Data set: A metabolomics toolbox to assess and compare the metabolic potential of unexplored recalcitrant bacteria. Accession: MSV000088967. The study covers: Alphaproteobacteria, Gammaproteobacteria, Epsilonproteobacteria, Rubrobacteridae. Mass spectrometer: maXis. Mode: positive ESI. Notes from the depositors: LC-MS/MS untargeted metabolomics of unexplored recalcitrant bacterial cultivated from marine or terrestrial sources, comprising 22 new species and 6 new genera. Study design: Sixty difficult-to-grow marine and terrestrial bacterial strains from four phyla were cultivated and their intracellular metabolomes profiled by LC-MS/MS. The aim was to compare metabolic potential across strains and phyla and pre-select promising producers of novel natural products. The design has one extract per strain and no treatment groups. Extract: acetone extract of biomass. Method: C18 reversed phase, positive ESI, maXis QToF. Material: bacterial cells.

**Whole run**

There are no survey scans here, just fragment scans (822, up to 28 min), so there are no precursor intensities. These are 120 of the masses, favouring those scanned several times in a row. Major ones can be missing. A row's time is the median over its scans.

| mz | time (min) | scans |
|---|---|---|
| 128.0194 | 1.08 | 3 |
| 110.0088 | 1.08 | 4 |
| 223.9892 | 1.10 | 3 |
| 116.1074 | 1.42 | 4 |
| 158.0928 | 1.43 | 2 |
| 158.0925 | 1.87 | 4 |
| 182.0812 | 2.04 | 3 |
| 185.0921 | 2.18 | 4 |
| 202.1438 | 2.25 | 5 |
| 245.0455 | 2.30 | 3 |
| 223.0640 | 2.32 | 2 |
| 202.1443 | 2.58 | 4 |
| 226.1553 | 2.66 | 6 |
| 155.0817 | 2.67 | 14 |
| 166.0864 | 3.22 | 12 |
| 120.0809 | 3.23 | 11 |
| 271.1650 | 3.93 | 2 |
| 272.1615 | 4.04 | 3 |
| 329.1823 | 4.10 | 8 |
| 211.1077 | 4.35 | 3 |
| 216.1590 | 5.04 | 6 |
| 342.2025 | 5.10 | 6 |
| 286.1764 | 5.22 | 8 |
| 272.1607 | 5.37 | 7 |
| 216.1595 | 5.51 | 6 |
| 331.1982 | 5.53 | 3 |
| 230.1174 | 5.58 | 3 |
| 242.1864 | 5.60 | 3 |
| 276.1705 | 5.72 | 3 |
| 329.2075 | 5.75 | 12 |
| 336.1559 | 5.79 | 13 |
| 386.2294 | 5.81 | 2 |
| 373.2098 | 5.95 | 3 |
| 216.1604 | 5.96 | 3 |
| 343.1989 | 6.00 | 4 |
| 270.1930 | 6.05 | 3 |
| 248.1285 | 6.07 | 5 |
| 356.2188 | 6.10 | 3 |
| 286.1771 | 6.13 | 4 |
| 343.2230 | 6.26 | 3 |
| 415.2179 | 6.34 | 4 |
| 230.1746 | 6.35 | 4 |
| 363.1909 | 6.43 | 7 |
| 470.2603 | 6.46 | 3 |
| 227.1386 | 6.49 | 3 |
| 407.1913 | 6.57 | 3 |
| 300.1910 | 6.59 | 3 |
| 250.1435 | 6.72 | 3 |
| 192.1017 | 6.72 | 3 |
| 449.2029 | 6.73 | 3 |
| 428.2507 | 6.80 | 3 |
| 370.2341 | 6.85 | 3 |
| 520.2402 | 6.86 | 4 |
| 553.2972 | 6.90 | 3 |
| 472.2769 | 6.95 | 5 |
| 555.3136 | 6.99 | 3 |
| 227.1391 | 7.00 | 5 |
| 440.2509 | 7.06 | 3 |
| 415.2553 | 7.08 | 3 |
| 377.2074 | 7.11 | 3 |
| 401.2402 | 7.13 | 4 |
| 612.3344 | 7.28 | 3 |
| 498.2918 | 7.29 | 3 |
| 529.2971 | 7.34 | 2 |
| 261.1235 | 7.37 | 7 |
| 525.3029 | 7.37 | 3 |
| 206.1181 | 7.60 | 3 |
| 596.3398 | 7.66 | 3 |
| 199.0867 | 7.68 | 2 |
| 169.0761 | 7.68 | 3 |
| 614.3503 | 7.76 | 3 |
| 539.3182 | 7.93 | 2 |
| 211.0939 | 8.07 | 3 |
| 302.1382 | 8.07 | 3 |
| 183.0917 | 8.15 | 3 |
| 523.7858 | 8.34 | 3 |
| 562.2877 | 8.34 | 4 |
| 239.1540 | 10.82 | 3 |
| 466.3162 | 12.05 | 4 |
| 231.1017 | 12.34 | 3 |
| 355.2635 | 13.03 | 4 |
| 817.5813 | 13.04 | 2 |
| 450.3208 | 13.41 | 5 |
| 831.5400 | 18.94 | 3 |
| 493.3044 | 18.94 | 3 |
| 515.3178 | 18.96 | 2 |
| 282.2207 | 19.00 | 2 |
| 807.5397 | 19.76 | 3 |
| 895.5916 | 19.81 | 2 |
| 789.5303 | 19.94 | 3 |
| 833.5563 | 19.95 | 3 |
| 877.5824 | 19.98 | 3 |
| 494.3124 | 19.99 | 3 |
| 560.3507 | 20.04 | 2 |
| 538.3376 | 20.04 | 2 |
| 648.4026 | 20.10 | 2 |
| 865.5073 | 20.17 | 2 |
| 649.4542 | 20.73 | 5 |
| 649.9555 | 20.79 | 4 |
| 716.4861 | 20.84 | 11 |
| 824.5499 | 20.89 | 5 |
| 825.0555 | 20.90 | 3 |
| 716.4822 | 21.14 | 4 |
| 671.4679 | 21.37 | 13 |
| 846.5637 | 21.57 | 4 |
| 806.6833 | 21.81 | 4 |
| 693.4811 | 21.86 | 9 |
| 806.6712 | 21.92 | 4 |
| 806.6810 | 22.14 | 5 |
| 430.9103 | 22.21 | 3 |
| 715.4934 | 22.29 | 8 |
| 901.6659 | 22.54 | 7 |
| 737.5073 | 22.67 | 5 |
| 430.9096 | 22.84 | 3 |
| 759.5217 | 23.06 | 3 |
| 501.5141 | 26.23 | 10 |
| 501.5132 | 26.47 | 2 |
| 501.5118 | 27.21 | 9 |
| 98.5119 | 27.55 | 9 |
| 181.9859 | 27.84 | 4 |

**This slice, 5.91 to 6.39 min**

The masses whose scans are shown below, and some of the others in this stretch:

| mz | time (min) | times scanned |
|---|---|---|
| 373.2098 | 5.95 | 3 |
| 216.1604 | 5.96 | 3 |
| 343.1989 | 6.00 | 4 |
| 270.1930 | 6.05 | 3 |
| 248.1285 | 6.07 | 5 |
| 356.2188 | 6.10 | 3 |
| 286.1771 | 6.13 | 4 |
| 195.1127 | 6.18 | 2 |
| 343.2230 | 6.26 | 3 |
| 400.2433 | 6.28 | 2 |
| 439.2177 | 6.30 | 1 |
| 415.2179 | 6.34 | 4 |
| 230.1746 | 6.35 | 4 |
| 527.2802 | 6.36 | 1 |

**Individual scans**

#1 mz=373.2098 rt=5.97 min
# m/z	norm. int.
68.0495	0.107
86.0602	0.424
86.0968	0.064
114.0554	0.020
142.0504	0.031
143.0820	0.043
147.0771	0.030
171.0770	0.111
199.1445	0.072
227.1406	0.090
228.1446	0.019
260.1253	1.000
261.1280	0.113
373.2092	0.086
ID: Likely formula C16H28N4O6 ([M+H]+, ion C16H29N4O6+). Likely class: Carboxylic acids and derivatives.
Fragment ions:
- 373.2092: C16H29N4O6+ (precursor)
- 199.1445: C10H19N2O2+
- 171.0770: C7H11N2O3+
- 143.0820: C6H11N2O2+
- 86.0968: C5H12N+
- 86.0602: C4H8NO+
- 68.0495: C4H6N+

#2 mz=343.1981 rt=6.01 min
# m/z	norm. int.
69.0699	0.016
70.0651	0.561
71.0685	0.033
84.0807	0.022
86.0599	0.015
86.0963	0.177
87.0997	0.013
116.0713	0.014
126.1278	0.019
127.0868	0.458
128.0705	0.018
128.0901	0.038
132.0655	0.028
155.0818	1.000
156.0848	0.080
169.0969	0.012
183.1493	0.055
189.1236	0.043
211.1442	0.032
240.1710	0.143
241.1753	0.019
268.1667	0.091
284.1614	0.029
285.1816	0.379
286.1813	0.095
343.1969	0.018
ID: Likely formula C15H26N4O5 ([M+H]+, ion C15H27N4O5+). Likely class: Polypeptides.
Fragment ions:
- 343.1969: C15H27N4O5+ (precursor)
- 285.1816: C14H25N2O4+ (loss of CH2N2O)
- 240.1710: C12H22N3O2+
- 189.1236: C8H17N2O3+
- 183.1493: C10H19N2O+
- 155.0818: C7H11N2O2+
- 127.0868: C6H11N2O+
- 86.0963: C5H12N+
- 70.0651: C4H8N+

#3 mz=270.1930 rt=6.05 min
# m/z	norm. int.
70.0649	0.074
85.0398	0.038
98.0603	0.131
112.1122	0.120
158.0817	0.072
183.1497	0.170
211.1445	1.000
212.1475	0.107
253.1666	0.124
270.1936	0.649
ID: [M+H]+ of C12H23N5O2; a weak lead is cyclo(L-Leu-Arg), CC(C)CC1NC(=O)C(CCCNC(=N)N)NC1=O or something close to it. Likely class: Carboxylic acids and derivatives.
Fragment ions:
- 270.1936: C12H24N5O2+ (precursor)
- 253.1666: C12H21N4O2+ (loss of NH3)
- 211.1445: C11H19N2O2+ (loss of CH5N3)
- 183.1497: C10H19N2O+ (loss of C2H5N3O)
- 112.1122: C7H14N+
- 98.0603: C5H8NO+
- 70.0649: C4H8N+
Candidates for C12H23N5O2 [M+H]+, with the chance of each:
- cyclo(L-Leu-Arg), CC(C)CC1NC(=O)C(CCCNC(=N)N)NC1=O: 0.36
- CCC(C)C1NC(=O)C(CCCNC(=N)N)NC1=O (in silico): 0.08
- other: 0.56

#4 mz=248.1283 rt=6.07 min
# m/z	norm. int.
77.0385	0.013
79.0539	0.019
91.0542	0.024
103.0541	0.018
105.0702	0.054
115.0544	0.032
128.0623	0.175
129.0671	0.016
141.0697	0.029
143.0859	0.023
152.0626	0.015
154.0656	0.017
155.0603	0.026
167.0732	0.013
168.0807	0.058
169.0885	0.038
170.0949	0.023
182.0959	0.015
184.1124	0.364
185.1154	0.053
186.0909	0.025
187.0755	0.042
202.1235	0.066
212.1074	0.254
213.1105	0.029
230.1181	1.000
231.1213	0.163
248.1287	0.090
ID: Level 3: related to the [M+H]+ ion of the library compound, O=c1ccn(CCO)c(C(O)c2ccccc2)c1O, with +H2 -O (-13.9793 Da). That gives C14H17NO3 ([M+H]+). The scaffold is a hypothesis.
Fragment ions:
- 248.1287: C14H18NO3+ (precursor)
- 230.1181: C14H16NO2+ (loss of H2O)
- 212.1074: C14H14NO+ (loss of 2 H2O)
- 202.1235: C13H16NO+ (loss of CH2O2)
- 186.0909: C12H12NO+ (loss of C2H6O2)
- 184.1124: C13H14N+ (loss of CH2O2 + H2O)
- 168.0807: C12H10N+
- 154.0656: C11H8N+
- 91.0542: C7H7+

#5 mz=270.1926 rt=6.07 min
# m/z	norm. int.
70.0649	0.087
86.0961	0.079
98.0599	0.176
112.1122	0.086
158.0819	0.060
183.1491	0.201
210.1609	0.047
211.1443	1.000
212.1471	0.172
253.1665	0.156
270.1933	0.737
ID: [M+H]+ of C12H23N5O2; a weak lead is cyclo(L-Leu-Arg), CC(C)CC1NC(=O)C(CCCNC(=N)N)NC1=O or something close to it. Likely class: Carboxylic acids and derivatives.
Fragment ions:
- 270.1933: C12H24N5O2+ (precursor)
- 253.1665: C12H21N4O2+ (loss of NH3)
- 211.1443: C11H19N2O2+ (loss of CH5N3)
- 210.1609: C11H20N3O+ (loss of CH4N2O)
- 183.1491: C10H19N2O+ (loss of C2H5N3O)
- 112.1122: C7H14N+
- 98.0599: C5H8NO+
- 86.0961: C5H12N+
- 70.0649: C4H8N+
Candidates for C12H23N5O2 [M+H]+, with the chance of each:
- cyclo(L-Leu-Arg), CC(C)CC1NC(=O)C(CCCNC(=N)N)NC1=O: 0.36
- CCC(C)C1NC(=O)C(CCCNC(=N)N)NC1=O (in silico): 0.08
- other: 0.56

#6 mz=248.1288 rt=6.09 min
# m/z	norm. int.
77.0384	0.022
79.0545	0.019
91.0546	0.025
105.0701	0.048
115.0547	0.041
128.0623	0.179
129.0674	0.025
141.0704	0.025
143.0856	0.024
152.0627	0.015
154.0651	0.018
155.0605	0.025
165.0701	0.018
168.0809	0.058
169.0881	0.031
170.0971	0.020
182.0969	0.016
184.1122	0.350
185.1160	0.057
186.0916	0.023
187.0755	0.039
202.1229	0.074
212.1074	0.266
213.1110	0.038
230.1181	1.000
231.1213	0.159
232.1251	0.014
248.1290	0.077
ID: Likely formula C14H17NO3 ([M+H]+, ion C14H18NO3+).
Fragment ions:
- 248.1290: C14H18NO3+ (precursor)
- 230.1181: C14H16NO2+ (loss of H2O)
- 212.1074: C14H14NO+ (loss of 2 H2O)
- 202.1229: C13H16NO+ (loss of CH2O2)
- 184.1122: C13H14N+ (loss of CH2O2 + H2O)
- 168.0809: C12H10N+
- 128.0623: C10H8+•
- 115.0547: C9H7+
- 105.0701: C8H9+

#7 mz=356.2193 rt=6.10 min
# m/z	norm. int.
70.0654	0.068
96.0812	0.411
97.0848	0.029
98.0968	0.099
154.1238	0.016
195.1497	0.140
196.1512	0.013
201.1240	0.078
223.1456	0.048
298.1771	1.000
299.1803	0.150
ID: Low-mass fragments fit 98.0968 C6H12N+, 96.0812 C6H10N+, 70.0654 C4H8N+. Formula candidates: C15H35NO6P+ 0.16. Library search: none.

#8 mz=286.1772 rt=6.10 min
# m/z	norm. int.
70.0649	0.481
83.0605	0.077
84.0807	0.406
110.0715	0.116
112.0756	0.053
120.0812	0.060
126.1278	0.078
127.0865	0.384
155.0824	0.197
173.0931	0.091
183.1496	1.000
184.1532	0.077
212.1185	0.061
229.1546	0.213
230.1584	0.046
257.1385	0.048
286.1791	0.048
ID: Low-mass fragments fit 126.1278 C8H16N+, 120.0812 C8H10N+, 84.0807 C5H10N+, 83.0605 C4H7N2+, 70.0649 C4H8N+. Formula candidates: C13H24N3O4+ 0.13. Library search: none.

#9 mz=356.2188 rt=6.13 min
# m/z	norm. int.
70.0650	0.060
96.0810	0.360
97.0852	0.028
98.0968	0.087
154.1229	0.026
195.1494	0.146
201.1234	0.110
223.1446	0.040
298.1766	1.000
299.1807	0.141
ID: Low-mass fragments fit 98.0968 C6H12N+, 96.0810 C6H10N+, 70.0650 C4H8N+. Formula candidates: C17H30N3O5+ 0.43. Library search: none.

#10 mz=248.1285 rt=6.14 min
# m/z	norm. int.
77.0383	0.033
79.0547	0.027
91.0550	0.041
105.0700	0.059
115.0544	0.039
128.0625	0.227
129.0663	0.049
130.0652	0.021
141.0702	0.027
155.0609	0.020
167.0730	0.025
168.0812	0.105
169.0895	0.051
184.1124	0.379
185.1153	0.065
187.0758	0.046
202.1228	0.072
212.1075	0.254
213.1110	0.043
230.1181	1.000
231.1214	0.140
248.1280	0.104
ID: Likely formula C14H17NO3 ([M+H]+, ion C14H18NO3+).
Fragment ions:
- 248.1280: C14H18NO3+ (precursor)
- 230.1181: C14H16NO2+ (loss of H2O)
- 212.1075: C14H14NO+ (loss of 2 H2O)
- 202.1228: C13H16NO+ (loss of CH2O2)
- 187.0758: C12H11O2+ (loss of C2H7NO)
- 184.1124: C13H14N+ (loss of CH2O2 + H2O)
- 168.0812: C12H10N+
- 128.0625: C10H8+•
- 105.0700: C8H9+
- 91.0550: C7H7+

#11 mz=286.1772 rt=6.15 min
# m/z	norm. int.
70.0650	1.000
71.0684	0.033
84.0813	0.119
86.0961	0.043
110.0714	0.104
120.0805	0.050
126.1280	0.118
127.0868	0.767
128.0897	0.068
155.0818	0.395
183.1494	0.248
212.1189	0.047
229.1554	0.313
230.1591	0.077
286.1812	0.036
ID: Likely formula C13H23N3O4 ([M+H]+, ion C13H24N3O4+). Likely class: Polypeptides.
Fragment ions:
- 229.1554: C11H21N2O3+ (loss of C2H3NO)
- 183.1494: C10H19N2O+
- 155.0818: C7H11N2O2+
- 127.0868: C6H11N2O+
- 126.1280: C8H16N+
- 120.0805: C8H10N+
- 110.0714: C5H8N3+
- 86.0961: C5H12N+
- 84.0813: C5H10N+
- 70.0650: C4H8N+

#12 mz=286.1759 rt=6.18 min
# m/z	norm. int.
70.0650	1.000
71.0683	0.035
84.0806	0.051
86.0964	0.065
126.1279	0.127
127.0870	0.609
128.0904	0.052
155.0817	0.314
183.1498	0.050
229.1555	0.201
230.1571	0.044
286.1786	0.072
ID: Likely formula C13H23N3O4 ([M+H]+, ion C13H24N3O4+). Likely class: Polypeptides.
Fragment ions:
- 286.1786: C13H24N3O4+ (precursor)
- 229.1555: C11H21N2O3+ (loss of C2H3NO)
- 183.1498: C10H19N2O+
- 155.0817: C7H11N2O2+
- 127.0870: C6H11N2O+
- 126.1279: C8H16N+
- 86.0964: C5H12N+
- 84.0806: C5H10N+
- 70.0650: C4H8N+

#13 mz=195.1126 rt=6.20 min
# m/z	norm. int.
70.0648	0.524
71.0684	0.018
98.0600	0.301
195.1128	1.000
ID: Composition C10H15N2O2+; not identified further.
Fragment ions:
- 195.1128: C10H15N2O2+ (precursor)
- 98.0600: C5H8NO+ (loss of C5H7NO)
- 70.0648: C4H8N+

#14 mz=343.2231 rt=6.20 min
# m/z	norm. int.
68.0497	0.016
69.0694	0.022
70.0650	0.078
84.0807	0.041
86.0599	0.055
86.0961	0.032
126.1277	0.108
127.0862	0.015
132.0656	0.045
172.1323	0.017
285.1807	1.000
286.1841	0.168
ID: Best ion formula, uncertain: C17H31N2O5+.
Fragment ions:
- 285.1807: C14H25N2O4+ (loss of C3H6O)
- 132.0656: C5H10NO3+
- 126.1277: C8H16N+
- 86.0599: C4H8NO+
- 84.0807: C5H10N+
- 70.0650: C4H8N+

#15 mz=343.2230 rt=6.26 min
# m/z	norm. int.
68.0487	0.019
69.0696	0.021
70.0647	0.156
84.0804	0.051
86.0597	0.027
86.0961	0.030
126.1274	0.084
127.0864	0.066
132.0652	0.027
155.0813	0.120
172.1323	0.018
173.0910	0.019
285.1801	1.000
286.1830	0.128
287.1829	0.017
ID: Best ion formula, uncertain: C17H31N2O5+.
Fragment ions:
- 285.1801: C14H25N2O4+ (loss of C3H6O)
- 155.0813: C7H11N2O2+
- 127.0864: C6H11N2O+
- 126.1274: C8H16N+
- 84.0804: C5H10N+
- 70.0647: C4H8N+

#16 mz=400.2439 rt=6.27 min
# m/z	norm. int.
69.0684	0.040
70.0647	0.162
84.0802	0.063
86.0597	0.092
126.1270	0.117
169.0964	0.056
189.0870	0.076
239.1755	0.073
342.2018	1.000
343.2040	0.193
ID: Formula candidates: C19H34N3O6+ 0.59. If right, neutral C19H33N3O6, [M+H]+. Under C19H34N3O6+: fragment formulas: 342.2018 C16H28N3O5+, 239.1755 C13H23N2O2+, 189.0870 C7H13N2O4+, 169.0964 C8H13N2O2+, 126.1270 C8H16N+, 86.0597 C4H8NO+, 84.0802 C5H10N+, 70.0647 C4H8N+. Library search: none.

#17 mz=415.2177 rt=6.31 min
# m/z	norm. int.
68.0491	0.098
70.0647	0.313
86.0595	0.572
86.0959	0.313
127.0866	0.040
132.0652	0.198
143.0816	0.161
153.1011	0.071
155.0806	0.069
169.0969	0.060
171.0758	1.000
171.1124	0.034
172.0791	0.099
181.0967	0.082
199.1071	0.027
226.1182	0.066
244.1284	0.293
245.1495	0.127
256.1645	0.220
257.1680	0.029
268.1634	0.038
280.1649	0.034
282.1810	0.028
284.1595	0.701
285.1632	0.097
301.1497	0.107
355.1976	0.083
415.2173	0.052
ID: Likely formula C18H30N4O7 ([M+H]+, ion C18H31N4O7+). Likely class: Carboxylic acids and derivatives.
Fragment ions:
- 415.2173: C18H31N4O7+ (precursor)
- 355.1976: C16H27N4O5+ (loss of C2H4O2)
- 301.1497: C12H21N4O5+
- 284.1595: C13H22N3O4+
- 256.1645: C12H22N3O3+
- 245.1495: C11H21N2O4+
- 244.1284: C10H18N3O4+
- 226.1182: C10H16N3O3+
- 181.0967: C9H13N2O2+
- 171.0758: C7H11N2O3+
- 169.0969: C8H13N2O2+
- 155.0806: C7H11N2O2+
- 143.0816: C6H11N2O2+
- 132.0652: C5H10NO3+
- 127.0866: C6H11N2O+
- 86.0959: C5H12N+
- 86.0595: C4H8NO+
- 70.0647: C4H8N+
- 68.0491: C4H6N+
Candidates for C18H30N4O7 [M+H]+, with the chance of each:
- CC(C)CC(NC(=O)CNC(=O)C1CC(O)CN1)C(=O)N1CC(O)CC1C(=O)O (in silico): 0.07
- CC(=O)NC(C)C(=O)NCC(=O)NC(CC(C)C)C(=O)N1CC(O)CC1C(=O)O (in silico): 0.03
- other: 0.90

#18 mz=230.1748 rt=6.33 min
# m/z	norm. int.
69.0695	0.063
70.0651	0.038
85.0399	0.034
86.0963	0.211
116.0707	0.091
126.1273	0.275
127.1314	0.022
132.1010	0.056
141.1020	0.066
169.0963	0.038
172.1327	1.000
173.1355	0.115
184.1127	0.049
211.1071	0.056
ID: Likely formula C12H23NO3 ([M+H]+, ion C12H24NO3+). Likely class: Carboxylic acids and derivatives.
Fragment ions:
- 172.1327: C9H18NO2+ (loss of C3H6O)
- 132.1010: C6H14NO2+ (loss of C6H10O)
- 126.1273: C8H16N+
- 116.0707: C5H10NO2+
- 86.0963: C5H12N+
- 69.0695: C5H9+
Candidates for C12H23NO3 [M+H]+, with the chance of each:
- 4-methyl-2-[(2-methyl-4-oxopentan-2-yl)amino]pentanoic acid, CC(=O)CC(C)(C)NC(CC(C)C)C(=O)O: 0.08
- CCC(C)C(NC(C)(C)CC(C)=O)C(=O)O (in silico): 0.05
- other: 0.87

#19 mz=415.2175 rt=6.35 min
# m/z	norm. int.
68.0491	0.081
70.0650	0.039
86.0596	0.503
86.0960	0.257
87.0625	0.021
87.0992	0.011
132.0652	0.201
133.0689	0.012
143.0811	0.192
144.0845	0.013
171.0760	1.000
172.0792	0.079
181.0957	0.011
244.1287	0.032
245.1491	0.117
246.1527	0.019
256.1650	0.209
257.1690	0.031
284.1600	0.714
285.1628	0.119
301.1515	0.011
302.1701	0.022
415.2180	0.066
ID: Likely formula C18H30N4O7 ([M+H]+, ion C18H31N4O7+). Likely class: Carboxylic acids and derivatives.
Fragment ions:
- 415.2180: C18H31N4O7+ (precursor)
- 284.1600: C13H22N3O4+
- 256.1650: C12H22N3O3+
- 245.1491: C11H21N2O4+
- 171.0760: C7H11N2O3+
- 143.0811: C6H11N2O2+
- 132.0652: C5H10NO3+
- 86.0960: C5H12N+
- 86.0596: C4H8NO+
- 68.0491: C4H6N+
Candidates for C18H30N4O7 [M+H]+, with the chance of each:
- CC(C)CC(NC(=O)CNC(=O)C1CC(O)CN1)C(=O)N1CC(O)CC1C(=O)O (in silico): 0.10
- other: 0.90

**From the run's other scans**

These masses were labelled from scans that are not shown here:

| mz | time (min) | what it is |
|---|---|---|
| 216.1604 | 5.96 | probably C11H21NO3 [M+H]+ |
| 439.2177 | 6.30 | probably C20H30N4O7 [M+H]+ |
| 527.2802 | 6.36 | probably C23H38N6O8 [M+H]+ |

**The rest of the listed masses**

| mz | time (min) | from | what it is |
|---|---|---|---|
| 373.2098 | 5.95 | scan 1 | probably C16H28N4O6 [M+H]+ |
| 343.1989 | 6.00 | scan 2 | probably C15H26N4O5 [M+H]+ |
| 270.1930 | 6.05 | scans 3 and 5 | tentatively cyclo(L-Leu-Arg) or an isomer, C12H23N5O2 [M+H]+ |
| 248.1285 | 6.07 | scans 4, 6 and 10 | probably C14H17NO3 [M+H]+ |
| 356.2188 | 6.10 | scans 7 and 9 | unknown |
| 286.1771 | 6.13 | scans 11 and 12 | probably C13H23N3O4 [M+H]+ |
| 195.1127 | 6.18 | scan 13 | C10H15N2O2+ |
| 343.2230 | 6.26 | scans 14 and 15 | tentatively C17H31N2O5+ |
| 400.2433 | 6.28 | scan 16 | unknown |
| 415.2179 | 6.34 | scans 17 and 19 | probably C18H30N4O7 [M+H]+ |
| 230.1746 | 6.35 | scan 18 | probably C12H23NO3 [M+H]+ |